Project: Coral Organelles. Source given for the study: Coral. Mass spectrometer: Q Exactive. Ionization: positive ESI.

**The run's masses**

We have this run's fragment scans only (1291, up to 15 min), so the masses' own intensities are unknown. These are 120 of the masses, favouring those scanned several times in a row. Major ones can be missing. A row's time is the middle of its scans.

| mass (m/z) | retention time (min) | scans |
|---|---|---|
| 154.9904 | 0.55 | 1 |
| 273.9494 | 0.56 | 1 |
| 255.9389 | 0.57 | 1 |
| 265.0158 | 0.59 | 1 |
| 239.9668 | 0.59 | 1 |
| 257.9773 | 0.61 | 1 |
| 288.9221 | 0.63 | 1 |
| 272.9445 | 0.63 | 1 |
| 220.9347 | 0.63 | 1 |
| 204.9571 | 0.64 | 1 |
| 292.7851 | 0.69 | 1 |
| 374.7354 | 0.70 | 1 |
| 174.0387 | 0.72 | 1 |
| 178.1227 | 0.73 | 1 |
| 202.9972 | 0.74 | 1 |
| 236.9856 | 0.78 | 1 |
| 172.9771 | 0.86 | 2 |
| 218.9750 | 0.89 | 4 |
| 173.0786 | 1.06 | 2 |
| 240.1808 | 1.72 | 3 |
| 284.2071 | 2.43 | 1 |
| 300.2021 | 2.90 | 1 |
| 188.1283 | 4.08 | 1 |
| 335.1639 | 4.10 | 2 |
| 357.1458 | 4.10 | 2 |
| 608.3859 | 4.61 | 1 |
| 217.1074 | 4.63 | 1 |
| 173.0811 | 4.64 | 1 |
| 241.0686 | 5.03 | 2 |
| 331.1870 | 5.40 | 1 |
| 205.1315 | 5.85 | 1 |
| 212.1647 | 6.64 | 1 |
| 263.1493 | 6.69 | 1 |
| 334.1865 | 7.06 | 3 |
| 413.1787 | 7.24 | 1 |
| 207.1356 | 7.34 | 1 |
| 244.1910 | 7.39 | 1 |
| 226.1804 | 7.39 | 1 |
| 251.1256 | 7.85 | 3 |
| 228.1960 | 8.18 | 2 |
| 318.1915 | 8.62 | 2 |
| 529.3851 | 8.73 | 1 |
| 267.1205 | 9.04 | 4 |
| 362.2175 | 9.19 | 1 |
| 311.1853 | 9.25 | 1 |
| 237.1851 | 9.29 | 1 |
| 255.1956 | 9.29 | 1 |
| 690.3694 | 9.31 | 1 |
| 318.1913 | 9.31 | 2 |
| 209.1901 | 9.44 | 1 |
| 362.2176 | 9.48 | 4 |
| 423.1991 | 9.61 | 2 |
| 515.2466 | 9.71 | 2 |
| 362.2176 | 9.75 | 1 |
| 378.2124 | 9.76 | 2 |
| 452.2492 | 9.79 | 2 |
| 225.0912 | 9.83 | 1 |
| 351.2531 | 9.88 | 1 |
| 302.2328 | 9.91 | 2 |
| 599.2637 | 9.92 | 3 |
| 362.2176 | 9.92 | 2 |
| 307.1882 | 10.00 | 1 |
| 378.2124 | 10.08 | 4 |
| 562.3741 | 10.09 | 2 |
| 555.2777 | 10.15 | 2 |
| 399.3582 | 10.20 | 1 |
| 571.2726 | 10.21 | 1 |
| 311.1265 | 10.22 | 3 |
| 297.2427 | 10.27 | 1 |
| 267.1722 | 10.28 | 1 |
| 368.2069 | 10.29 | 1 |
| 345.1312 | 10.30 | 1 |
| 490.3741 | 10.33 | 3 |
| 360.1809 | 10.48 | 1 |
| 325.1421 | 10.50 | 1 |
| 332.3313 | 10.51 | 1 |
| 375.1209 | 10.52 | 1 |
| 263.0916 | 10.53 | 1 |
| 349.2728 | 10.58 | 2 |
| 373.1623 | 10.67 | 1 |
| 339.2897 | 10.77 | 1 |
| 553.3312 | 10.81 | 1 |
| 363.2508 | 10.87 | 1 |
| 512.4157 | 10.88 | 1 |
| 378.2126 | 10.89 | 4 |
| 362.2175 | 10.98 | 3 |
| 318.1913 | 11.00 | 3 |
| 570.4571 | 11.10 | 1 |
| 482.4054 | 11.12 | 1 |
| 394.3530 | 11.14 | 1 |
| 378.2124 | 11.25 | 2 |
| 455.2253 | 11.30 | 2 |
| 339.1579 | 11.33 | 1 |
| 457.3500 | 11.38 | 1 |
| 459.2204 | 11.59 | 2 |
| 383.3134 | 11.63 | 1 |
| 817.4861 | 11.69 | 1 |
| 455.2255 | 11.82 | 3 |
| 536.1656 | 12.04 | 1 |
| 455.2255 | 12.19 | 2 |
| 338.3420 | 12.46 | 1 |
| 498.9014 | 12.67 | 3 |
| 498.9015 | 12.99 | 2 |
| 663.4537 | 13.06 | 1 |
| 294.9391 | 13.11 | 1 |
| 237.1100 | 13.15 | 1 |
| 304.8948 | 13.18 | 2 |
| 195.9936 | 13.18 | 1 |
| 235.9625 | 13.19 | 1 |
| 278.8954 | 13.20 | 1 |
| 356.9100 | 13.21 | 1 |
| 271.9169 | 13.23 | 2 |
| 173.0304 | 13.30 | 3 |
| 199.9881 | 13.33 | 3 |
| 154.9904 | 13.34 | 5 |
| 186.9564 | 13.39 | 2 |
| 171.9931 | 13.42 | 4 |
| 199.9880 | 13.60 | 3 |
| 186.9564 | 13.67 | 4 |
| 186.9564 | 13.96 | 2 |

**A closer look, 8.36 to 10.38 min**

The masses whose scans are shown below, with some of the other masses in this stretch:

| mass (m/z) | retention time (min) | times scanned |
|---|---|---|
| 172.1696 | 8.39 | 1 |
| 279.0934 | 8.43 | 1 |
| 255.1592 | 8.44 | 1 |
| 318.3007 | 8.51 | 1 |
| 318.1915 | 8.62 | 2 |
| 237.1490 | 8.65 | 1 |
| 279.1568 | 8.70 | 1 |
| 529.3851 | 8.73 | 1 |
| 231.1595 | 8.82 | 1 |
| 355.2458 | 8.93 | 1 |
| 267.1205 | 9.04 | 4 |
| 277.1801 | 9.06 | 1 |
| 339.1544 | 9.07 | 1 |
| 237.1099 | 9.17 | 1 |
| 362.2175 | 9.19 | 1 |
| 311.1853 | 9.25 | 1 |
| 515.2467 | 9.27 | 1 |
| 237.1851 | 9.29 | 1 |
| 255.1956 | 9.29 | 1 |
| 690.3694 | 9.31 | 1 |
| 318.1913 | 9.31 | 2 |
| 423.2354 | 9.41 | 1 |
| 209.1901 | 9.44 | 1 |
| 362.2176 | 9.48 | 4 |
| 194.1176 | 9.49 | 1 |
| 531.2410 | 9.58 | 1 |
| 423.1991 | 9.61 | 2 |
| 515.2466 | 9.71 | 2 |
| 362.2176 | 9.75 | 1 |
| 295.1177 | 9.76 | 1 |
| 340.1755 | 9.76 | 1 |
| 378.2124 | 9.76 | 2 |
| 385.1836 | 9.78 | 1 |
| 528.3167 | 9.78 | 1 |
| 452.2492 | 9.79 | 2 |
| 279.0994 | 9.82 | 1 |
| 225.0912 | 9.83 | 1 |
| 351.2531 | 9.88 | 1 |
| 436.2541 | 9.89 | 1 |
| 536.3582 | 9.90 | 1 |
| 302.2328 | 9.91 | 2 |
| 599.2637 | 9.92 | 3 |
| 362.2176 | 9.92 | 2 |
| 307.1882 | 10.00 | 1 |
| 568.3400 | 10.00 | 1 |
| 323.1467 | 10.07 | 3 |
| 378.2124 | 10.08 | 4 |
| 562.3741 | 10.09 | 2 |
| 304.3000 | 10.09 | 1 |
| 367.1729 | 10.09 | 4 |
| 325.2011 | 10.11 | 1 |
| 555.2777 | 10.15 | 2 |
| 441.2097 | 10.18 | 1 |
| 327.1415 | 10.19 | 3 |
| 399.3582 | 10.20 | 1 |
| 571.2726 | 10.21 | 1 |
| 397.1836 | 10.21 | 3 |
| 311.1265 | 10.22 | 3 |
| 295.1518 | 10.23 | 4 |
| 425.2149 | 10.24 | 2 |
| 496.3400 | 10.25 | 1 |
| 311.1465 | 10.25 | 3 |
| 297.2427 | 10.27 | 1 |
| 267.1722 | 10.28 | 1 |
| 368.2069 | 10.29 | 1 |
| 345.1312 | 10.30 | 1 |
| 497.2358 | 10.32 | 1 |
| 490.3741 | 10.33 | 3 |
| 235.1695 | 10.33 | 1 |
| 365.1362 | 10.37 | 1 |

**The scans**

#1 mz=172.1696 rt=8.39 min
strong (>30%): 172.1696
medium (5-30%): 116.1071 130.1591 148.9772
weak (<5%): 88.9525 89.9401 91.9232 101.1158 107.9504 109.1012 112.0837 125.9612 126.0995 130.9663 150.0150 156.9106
Tentatively N,N-Dibutylacetamide, CCCCN(CCCC)C(C)=O (C10H21NO, [M+H]+). A better scan would help confirm this.
Fragment ions:
m/z 116.1071 C6H14NO+ (C4H8 lost)
m/z 130.1591 C8H20N+ (C2H2O lost)
m/z 172.1696 precursor
Candidates for C10H21NO [M+H]+, with the chance of each:
N,N-Dibutylacetamide, CCCCN(CCCC)C(C)=O, p=0.61
none of these, p=0.39

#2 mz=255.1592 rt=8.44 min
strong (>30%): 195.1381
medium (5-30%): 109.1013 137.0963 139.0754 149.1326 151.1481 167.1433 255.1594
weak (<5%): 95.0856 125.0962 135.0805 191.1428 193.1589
Composition C14H23O4+; not identified further.
Fragment ions:
m/z 95.0856 C7H11+
m/z 109.1013 C8H13+
m/z 125.0962 C8H13O+
m/z 137.0963 C9H13O+
m/z 139.0754 C8H11O2+
m/z 149.1326 C11H17+
m/z 151.1481 C11H19+
m/z 167.1433 C11H19O+ (C3H4O3 lost)
m/z 195.1381 C12H19O2+ (C2H4O2 lost)
m/z 255.1594 precursor

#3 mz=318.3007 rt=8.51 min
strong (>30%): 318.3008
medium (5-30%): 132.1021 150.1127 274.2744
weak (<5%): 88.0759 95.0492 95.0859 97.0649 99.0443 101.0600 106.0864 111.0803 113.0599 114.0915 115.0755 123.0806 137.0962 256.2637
Composition C18H40NO3+; not identified further.
Fragment ions:
m/z 88.0759 C4H10NO+
m/z 95.0492 C6H7O+
m/z 95.0859 C7H11+
m/z 97.0649 C6H9O+
m/z 99.0443 C5H7O2+
m/z 101.0600 C5H9O2+
m/z 106.0864 C4H12NO2+
m/z 111.0803 C7H11O+
m/z 113.0599 C6H9O2+
m/z 114.0915 C6H12NO+
m/z 115.0755 C6H11O2+
m/z 132.1021 C6H14NO2+
m/z 137.0962 C9H13O+
m/z 150.1127 C6H16NO3+
m/z 256.2637 C16H34NO+ (C2H6O2 lost)
m/z 274.2744 C16H36NO2+ (C2H4O lost)
m/z 318.3008 precursor

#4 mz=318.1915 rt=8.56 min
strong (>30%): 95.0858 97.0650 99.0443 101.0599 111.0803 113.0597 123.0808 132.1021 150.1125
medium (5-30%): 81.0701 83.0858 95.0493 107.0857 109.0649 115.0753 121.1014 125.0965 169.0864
Composition C15H28NO6+; not identified further.
Fragment ions:
m/z 81.0701 C6H9+
m/z 83.0858 C6H11+
m/z 95.0493 C6H7O+
m/z 95.0858 C7H11+
m/z 97.0650 C6H9O+
m/z 99.0443 C5H7O2+
m/z 101.0599 C5H9O2+
m/z 107.0857 C8H11+
m/z 109.0649 C7H9O+
m/z 111.0803 C7H11O+
m/z 113.0597 C6H9O2+
m/z 115.0753 C6H11O2+
m/z 121.1014 C9H13+
m/z 125.0965 C8H13O+
m/z 150.1125 C6H16NO3+
m/z 169.0864 C9H13O3+

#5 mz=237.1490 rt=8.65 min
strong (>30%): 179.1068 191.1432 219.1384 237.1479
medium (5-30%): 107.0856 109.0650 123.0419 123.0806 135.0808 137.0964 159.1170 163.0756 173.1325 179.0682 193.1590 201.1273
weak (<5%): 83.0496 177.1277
C14H21O3+; most likely C14H20O3 as [M+H]+. No structure assigned.
Fragment ions:
m/z 83.0496 C5H7O+
m/z 107.0856 C8H11+
m/z 109.0650 C7H9O+
m/z 135.0808 C9H11O+
m/z 137.0964 C9H13O+
m/z 159.1170 C12H15+ (C2H6O3 lost)
m/z 163.0756 C10H11O2+ (C4H10O lost)
m/z 173.1325 C13H17+ (CH2O2 + H2O lost)
m/z 177.1277 C12H17O+ (C2H4O2 lost)
m/z 179.1068 C11H15O2+ (C3H6O lost)
m/z 191.1432 C13H19O+ (CH2O2 lost)
m/z 193.1590 C13H21O+ (CO2 lost)
m/z 201.1273 C14H17O+ (2 H2O lost)
m/z 219.1384 C14H19O2+ (H2O lost)
m/z 237.1479 precursor

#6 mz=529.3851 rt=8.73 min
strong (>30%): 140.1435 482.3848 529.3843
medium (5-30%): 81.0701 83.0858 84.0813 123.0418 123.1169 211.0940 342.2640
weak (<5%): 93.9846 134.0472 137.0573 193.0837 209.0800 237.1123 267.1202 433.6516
C28H53N2O7+; most likely C28H52N2O7 as [M+H]+. No structure assigned.
Fragment ions:
m/z 81.0701 C6H9+
m/z 83.0858 C6H11+
m/z 84.0813 C5H10N+
m/z 123.1169 C9H15+
m/z 140.1435 C9H18N+
m/z 237.1123 C13H17O4+
m/z 342.2640 C19H36NO4+
m/z 529.3843 precursor

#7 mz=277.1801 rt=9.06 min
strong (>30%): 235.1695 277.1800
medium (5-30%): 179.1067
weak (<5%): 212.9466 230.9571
C17H25O3+; most likely C17H24O3 as [M+H]+. No structure assigned.
Fragment ions:
m/z 179.1067 C11H15O2+ (C6H10O lost)
m/z 235.1695 C15H23O2+ (C2H2O lost)
m/z 277.1800 precursor
Candidates for C17H24O3 [M+H]+, with the chance of each:
(3,6-ditert-butyl-2-formylphenyl) acetate, CC(=O)Oc1c(C(C)(C)C)ccc(C(C)(C)C)c1C=O, p=0.09
(2,6-ditert-butyl-4-formylphenyl) acetate, CC(=O)Oc1c(C(C)(C)C)cc(C=O)cc1C(C)(C)C, p=0.04
CC(=O)OC=C1C=C(C(C)(C)C)C(=O)C(C(C)(C)C)=C1, p=0.03
none of these, p=0.84

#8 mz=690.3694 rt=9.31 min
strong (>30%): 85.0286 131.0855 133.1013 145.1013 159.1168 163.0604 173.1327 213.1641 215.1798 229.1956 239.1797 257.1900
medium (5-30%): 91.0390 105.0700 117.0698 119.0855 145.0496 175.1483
Best ion formula, uncertain: C33H56NO14+.
Fragment ions:
m/z 85.0286 C4H5O2+
m/z 91.0390 C3H7O3+
m/z 105.0700 C8H9+
m/z 117.0698 C9H9+
m/z 119.0855 C9H11+
m/z 131.0855 C10H11+
m/z 133.1013 C10H13+
m/z 145.0496 C6H9O4+
m/z 145.1013 C11H13+
m/z 159.1168 C12H15+
m/z 163.0604 C6H11O5+
m/z 173.1327 C13H17+
m/z 175.1483 C13H19+
m/z 213.1641 C16H21+
m/z 215.1798 C16H23+
m/z 229.1956 C17H25+
m/z 239.1797 C18H23+
m/z 257.1900 C18H25O+

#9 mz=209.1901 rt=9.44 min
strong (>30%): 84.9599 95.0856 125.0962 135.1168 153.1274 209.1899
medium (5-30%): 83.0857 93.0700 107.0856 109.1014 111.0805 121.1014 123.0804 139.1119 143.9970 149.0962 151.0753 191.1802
Composition C14H25O+; not identified further.
Fragment ions:
m/z 83.0857 C6H11+
m/z 93.0700 C7H9+
m/z 95.0856 C7H11+
m/z 107.0856 C8H11+
m/z 109.1014 C8H13+
m/z 111.0805 C7H11O+ (C7H14 lost)
m/z 121.1014 C9H13+ (C5H12O lost)
m/z 125.0962 C8H13O+ (C6H12 lost)
m/z 135.1168 C10H15+ (C4H10O lost)
m/z 139.1119 C9H15O+ (C5H10 lost)
m/z 153.1274 C10H17O+ (C4H8 lost)
m/z 191.1802 C14H23+ (H2O lost)
m/z 209.1899 precursor

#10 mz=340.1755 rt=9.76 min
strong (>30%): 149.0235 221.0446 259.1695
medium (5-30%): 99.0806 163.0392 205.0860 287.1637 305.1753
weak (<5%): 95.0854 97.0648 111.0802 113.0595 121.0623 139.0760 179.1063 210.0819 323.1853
Best ion formula, uncertain: C17H26NO6+.

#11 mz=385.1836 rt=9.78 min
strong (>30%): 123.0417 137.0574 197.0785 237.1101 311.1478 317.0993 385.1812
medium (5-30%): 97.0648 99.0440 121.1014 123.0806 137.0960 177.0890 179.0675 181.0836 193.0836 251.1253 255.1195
By mass alone: 137.0960 C9H13O+, 121.1014 C9H13+, 99.0440 C5H7O2+, 97.0648 C6H9O+.

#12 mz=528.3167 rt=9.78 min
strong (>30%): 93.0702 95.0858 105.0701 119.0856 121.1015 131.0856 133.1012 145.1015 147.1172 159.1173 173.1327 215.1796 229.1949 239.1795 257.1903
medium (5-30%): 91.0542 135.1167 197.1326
Best ion formula, uncertain: C27H46NO9+.
Fragment ions:
m/z 91.0542 C7H7+
m/z 93.0702 C7H9+
m/z 95.0858 C7H11+
m/z 105.0701 C8H9+
m/z 119.0856 C9H11+
m/z 121.1015 C9H13+
m/z 131.0856 C10H11+
m/z 133.1012 C10H13+
m/z 135.1167 C10H15+
m/z 145.1015 C11H13+
m/z 147.1172 C11H15+
m/z 159.1173 C12H15+
m/z 173.1327 C13H17+
m/z 197.1326 C15H17+
m/z 215.1796 C16H23+
m/z 229.1949 C17H25+
m/z 239.1795 C18H23+
m/z 257.1903 C18H25O+

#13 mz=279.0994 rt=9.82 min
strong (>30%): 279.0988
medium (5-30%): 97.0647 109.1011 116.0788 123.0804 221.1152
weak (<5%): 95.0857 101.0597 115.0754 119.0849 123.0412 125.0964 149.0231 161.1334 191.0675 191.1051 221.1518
By mass alone: 125.0964 C8H13O+, 115.0754 C6H11O2+, 109.1011 C8H13+, 101.0597 C5H9O2+, 97.0647 C6H9O+, 95.0857 C7H11+.

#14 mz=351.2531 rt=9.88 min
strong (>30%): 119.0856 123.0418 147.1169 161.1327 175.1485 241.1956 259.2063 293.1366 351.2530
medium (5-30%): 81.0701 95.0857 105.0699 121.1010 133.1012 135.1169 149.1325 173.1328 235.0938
Composition C21H35O4+; not identified further.
Fragment ions:
m/z 81.0701 C6H9+
m/z 95.0857 C7H11+
m/z 105.0699 C8H9+
m/z 119.0856 C9H11+
m/z 121.1010 C9H13+
m/z 133.1012 C10H13+
m/z 135.1169 C10H15+
m/z 147.1169 C11H15+
m/z 149.1325 C11H17+
m/z 161.1327 C12H17+
m/z 173.1328 C13H17+
m/z 175.1485 C13H19+
m/z 241.1956 C18H25+
m/z 259.2063 C18H27O+ (C3H8O3 lost)
m/z 351.2530 precursor

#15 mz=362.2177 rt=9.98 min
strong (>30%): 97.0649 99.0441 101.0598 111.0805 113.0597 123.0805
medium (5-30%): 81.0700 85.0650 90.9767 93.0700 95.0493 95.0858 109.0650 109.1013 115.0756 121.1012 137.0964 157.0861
C17H32NO7+; most likely C17H28O7 as [M+NH4]+. No structure assigned.
Fragment ions:
m/z 81.0700 C6H9+
m/z 85.0650 C5H9O+
m/z 93.0700 C7H9+
m/z 95.0493 C6H7O+
m/z 95.0858 C7H11+
m/z 97.0649 C6H9O+
m/z 99.0441 C5H7O2+
m/z 101.0598 C5H9O2+
m/z 109.0650 C7H9O+
m/z 109.1013 C8H13+
m/z 111.0805 C7H11O+
m/z 113.0597 C6H9O2+
m/z 115.0756 C6H11O2+
m/z 121.1012 C9H13+
m/z 137.0964 C9H13O+
m/z 157.0861 C8H13O3+

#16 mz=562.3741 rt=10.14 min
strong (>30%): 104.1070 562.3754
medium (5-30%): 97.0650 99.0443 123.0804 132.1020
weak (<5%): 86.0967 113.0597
[M+H]+ of C32H51NO7; a weak lead is LDGCC 22:6, CCC=CCC=CCC=CCC=CCC=CCC=CCCC(=O)OCC(O)COC(OCC[N+](C)(C)C)C(=O)[O-] or something close to it.
Fragment ions:
m/z 97.0650 C6H9O+
m/z 99.0443 C5H7O2+
m/z 104.1070 C5H14NO+
m/z 113.0597 C6H9O2+
m/z 132.1020 C6H14NO2+
m/z 562.3754 precursor

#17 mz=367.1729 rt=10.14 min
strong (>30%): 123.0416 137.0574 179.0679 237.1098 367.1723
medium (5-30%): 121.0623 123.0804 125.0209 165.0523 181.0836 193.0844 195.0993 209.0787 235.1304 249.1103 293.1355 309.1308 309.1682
C17H28NaO7+; most likely C17H28O7 as [M+Na]+. No structure assigned.
Fragment ions:
m/z 121.0623 C6H10NaO+
m/z 125.0209 C4H6NaO3+
m/z 165.0523 C7H10NaO3+
m/z 181.0836 C8H14NaO3+
m/z 193.0844 C9H14NaO3+
m/z 195.0993 C9H16NaO3+
m/z 209.0787 C9H14NaO4+
m/z 235.1304 C12H20NaO3+
m/z 237.1098 C11H18NaO4+
m/z 249.1103 C12H18NaO4+
m/z 293.1355 C14H22NaO5+ (C3H6O2 lost)
m/z 309.1308 C14H22NaO6+ (C3H6O lost)
m/z 309.1682 C15H26NaO5+ (C2H2O2 lost)
m/z 367.1723 precursor

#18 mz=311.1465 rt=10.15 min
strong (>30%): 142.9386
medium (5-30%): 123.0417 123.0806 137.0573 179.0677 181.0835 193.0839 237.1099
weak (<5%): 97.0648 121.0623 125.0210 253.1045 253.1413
Best ion formula, uncertain: C14H24NaO6+.

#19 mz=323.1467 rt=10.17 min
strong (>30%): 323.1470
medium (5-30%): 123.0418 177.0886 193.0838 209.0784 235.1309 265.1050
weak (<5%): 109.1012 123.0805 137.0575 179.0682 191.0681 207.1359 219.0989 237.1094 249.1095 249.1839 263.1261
C15H24NaO6+; most likely C15H24O6 as [M+Na]+. No structure assigned.
Fragment ions:
m/z 109.1012 C8H13+
m/z 177.0886 C9H14NaO2+
m/z 191.0681 C9H12NaO3+
m/z 193.0838 C9H14NaO3+
m/z 207.1359 C11H20NaO2+
m/z 209.0784 C9H14NaO4+
m/z 219.0989 C11H16NaO3+
m/z 235.1309 C12H20NaO3+ (C3H4O3 lost)
m/z 237.1094 C11H18NaO4+ (C4H6O2 lost)
m/z 249.1095 C12H18NaO4+ (C3H6O2 lost)
m/z 263.1261 C13H20NaO4+ (C2H4O2 lost)
m/z 265.1050 C12H18NaO5+ (C3H6O lost)
m/z 323.1470 precursor

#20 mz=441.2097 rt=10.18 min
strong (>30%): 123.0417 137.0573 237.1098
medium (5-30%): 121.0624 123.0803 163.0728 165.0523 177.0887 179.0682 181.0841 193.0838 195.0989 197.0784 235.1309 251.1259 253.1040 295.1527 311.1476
C20H34NaO9+; most likely C20H34O9 as [M+Na]+. No structure assigned.
Fragment ions:
m/z 121.0624 C6H10NaO+
m/z 163.0728 C8H12NaO2+
m/z 165.0523 C7H10NaO3+
m/z 177.0887 C9H14NaO2+
m/z 181.0841 C8H14NaO3+
m/z 193.0838 C9H14NaO3+
m/z 195.0989 C9H16NaO3+
m/z 197.0784 C8H14NaO4+
m/z 235.1309 C12H20NaO3+
m/z 237.1098 C11H18NaO4+
m/z 251.1259 C12H20NaO4+
m/z 253.1040 C11H18NaO5+
m/z 295.1527 C14H24NaO5+
m/z 311.1476 C14H24NaO6+

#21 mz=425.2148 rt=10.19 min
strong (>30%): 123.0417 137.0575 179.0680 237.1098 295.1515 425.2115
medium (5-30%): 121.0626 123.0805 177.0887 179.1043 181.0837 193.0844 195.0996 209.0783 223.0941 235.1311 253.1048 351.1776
Formula candidates: C20H34NaO8+, score 0.31.

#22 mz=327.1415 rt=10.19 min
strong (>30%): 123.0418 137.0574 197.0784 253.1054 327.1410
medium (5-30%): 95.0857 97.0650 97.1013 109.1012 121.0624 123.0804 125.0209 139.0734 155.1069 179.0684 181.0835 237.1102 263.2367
C14H24NaO7+; most likely C14H24O7 as [M+Na]+. No structure assigned. A better scan would help confirm this.
Fragment ions:
m/z 95.0857 C7H11+
m/z 97.0650 C6H9O+
m/z 97.1013 C7H13+
m/z 109.1012 C8H13+
m/z 121.0624 C6H10NaO+
m/z 125.0209 C4H6NaO3+
m/z 139.0734 C6H12NaO2+
m/z 155.1069 C9H15O2+
m/z 181.0835 C8H14NaO3+
m/z 197.0784 C8H14NaO4+
m/z 237.1102 C11H18NaO4+ (C3H6O3 lost)
m/z 253.1054 C11H18NaO5+ (C3H6O2 lost)
m/z 327.1410 precursor

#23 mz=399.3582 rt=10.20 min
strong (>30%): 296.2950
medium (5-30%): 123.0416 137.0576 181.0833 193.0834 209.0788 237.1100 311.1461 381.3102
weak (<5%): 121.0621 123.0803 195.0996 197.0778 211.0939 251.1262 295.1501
C23H47N2O3+; most likely C23H46N2O3 as [M+H]+. No structure assigned.
Fragment ions:
m/z 296.2950 C19H38NO+
Candidates for C23H46N2O3 [M+H]+, with the chance of each:
pendecamaine, CCCCCCCCCCCCCCCC(=O)NCCC[N+](C)(C)CC(=O)[O-], p=0.50
none of these, p=0.50

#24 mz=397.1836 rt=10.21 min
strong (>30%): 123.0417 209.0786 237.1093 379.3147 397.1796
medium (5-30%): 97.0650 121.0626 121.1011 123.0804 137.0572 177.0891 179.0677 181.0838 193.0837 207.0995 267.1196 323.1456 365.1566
By mass alone: 121.1011 C9H13+, 97.0650 C6H9O+.

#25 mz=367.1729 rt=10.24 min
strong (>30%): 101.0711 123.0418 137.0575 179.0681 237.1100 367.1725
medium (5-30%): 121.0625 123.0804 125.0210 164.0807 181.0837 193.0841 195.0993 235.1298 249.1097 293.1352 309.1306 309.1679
C17H28NaO7+; most likely C17H28O7 as [M+Na]+. No structure assigned.
Fragment ions:
m/z 121.0625 C6H10NaO+
m/z 125.0210 C4H6NaO3+
m/z 181.0837 C8H14NaO3+
m/z 193.0841 C9H14NaO3+
m/z 195.0993 C9H16NaO3+
m/z 235.1298 C12H20NaO3+
m/z 237.1100 C11H18NaO4+
m/z 249.1097 C12H18NaO4+
m/z 293.1352 C14H22NaO5+ (C3H6O2 lost)
m/z 309.1306 C14H22NaO6+ (C3H6O lost)
m/z 309.1679 C15H26NaO5+ (C2H2O2 lost)
m/z 367.1725 precursor

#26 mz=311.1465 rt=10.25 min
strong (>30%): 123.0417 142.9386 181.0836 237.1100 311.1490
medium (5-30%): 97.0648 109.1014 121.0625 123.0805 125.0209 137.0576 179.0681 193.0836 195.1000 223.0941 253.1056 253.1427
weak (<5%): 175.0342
By mass alone: 109.1014 C8H13+, 97.0648 C6H9O+.

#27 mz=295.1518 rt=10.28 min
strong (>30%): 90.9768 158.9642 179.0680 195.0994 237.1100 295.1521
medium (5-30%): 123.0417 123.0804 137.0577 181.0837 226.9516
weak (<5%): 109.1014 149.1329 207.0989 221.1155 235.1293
Best ion formula, uncertain: C14H24NaO5+.
Fragment ions:
m/z 181.0837 C8H14NaO3+
m/z 195.0994 C9H16NaO3+
m/z 221.1155 C11H18NaO3+ (C3H6O2 lost)
m/z 237.1100 C11H18NaO4+ (C3H6O lost)
m/z 295.1521 precursor

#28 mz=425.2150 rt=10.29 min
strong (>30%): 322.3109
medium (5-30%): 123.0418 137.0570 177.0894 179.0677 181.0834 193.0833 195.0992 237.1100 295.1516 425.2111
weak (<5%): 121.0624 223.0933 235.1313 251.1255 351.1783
Best ion formula, uncertain: C20H34NaO8+. A better scan would help confirm this. Much of the strong signal is not assigned to this ion.

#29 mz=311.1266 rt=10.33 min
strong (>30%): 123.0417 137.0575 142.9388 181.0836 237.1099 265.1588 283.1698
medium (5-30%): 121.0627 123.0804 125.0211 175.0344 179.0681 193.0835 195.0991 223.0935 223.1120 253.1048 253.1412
Best ion formula, uncertain: C19H19O4+. Possibly formed in the source. Much of the strong signal is not assigned to this ion.

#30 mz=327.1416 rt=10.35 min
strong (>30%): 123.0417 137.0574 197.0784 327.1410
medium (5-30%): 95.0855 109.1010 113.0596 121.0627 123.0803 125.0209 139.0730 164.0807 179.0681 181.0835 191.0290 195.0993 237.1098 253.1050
C14H24NaO7+; most likely C14H24O7 as [M+Na]+. No structure assigned.
Fragment ions:
m/z 95.0855 C7H11+
m/z 109.1010 C8H13+
m/z 113.0596 C6H9O2+
m/z 121.0627 C6H10NaO+
m/z 125.0209 C4H6NaO3+
m/z 139.0730 C6H12NaO2+
m/z 181.0835 C8H14NaO3+
m/z 195.0993 C9H16NaO3+
m/z 197.0784 C8H14NaO4+
m/z 237.1098 C11H18NaO4+ (C3H6O3 lost)
m/z 253.1050 C11H18NaO5+ (C3H6O2 lost)
m/z 327.1410 precursor

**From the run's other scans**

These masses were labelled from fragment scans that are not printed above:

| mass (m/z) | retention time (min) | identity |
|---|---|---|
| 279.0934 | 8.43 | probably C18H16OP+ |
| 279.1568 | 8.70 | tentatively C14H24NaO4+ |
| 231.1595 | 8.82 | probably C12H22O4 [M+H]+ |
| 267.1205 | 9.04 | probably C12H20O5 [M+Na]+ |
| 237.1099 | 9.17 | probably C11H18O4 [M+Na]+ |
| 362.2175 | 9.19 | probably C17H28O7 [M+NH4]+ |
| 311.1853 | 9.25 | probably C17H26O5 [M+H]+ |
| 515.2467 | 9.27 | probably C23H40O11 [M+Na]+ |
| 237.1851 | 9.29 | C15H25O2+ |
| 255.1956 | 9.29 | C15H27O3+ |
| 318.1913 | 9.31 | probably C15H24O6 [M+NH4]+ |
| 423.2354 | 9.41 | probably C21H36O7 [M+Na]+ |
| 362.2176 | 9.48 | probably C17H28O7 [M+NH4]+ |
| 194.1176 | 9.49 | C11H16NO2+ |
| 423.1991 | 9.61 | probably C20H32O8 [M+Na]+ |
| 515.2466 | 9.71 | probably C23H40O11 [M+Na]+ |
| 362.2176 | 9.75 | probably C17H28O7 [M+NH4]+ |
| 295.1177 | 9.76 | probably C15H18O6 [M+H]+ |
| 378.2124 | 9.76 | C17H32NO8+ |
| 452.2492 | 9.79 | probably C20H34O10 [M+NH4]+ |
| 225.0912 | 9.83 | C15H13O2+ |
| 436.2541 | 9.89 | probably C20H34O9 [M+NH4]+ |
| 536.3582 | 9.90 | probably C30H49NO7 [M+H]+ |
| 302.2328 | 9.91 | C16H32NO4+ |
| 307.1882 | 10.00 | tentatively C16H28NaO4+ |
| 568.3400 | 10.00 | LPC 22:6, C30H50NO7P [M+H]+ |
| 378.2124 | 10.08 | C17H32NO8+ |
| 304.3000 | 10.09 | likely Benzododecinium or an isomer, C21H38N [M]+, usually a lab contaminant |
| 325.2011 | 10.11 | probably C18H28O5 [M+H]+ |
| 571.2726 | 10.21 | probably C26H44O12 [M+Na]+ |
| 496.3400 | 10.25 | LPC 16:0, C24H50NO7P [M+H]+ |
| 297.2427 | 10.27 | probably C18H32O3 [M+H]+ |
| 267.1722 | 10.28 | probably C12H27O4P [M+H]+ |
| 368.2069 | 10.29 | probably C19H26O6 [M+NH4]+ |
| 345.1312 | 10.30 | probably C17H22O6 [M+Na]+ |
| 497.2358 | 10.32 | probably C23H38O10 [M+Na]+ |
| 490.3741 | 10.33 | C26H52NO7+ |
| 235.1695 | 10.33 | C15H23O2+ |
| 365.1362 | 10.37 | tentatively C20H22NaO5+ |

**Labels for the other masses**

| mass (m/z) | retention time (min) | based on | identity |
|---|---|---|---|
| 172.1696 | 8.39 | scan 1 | tentatively N,N-Dibutylacetamide, C10H21NO [M+H]+, usually a lab contaminant |
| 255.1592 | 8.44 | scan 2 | C14H23O4+ |
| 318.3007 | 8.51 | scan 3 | C18H40NO3+ |
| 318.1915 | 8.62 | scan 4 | C15H28NO6+ |
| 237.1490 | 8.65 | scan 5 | probably C14H20O3 [M+H]+ |
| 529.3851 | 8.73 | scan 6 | probably C28H52N2O7 [M+H]+ |
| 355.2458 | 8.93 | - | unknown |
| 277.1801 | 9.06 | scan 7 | probably C17H24O3 [M+H]+ |
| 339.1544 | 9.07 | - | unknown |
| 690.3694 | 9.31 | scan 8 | tentatively C33H56NO14+ |
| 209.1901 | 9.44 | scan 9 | C14H25O+ |
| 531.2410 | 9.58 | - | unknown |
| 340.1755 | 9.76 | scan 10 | tentatively C17H26NO6+ |
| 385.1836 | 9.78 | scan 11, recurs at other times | unknown (perhaps background, or a peak's tail) |
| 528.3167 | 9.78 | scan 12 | tentatively C27H46NO9+ |
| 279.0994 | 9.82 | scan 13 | unknown |
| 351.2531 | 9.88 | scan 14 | C21H35O4+ |
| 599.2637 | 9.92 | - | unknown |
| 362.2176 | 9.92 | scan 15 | probably C17H28O7 [M+NH4]+ |
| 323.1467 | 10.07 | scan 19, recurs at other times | probably C15H24O6 [M+Na]+ (perhaps background, or a peak's tail) |
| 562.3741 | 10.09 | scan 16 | tentatively LDGCC 22:6 or an isomer, C32H51NO7 [M+H]+ |
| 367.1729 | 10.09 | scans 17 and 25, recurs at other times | probably C17H28O7 [M+Na]+ (perhaps background, or a peak's tail) |
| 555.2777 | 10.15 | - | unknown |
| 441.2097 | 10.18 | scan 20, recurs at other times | probably C20H34O9 [M+Na]+ (perhaps background, or a peak's tail) |
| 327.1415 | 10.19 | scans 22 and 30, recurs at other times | probably C14H24O7 [M+Na]+ (perhaps background, or a peak's tail) |
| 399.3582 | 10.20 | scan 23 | probably C23H46N2O3 [M+H]+ |
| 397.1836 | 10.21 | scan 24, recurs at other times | unknown (perhaps background, or a peak's tail) |
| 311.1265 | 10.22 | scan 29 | tentatively C19H19O4+ (the spectrum may be mixed) |
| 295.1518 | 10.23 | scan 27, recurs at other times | tentatively C14H24NaO5+ (perhaps background, or a peak's tail) |
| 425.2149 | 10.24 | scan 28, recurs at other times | tentatively C20H34NaO8+ (the spectrum may be mixed) (perhaps background, or a peak's tail) |
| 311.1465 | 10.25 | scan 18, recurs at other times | tentatively C14H24NaO6+ (perhaps background, or a peak's tail) |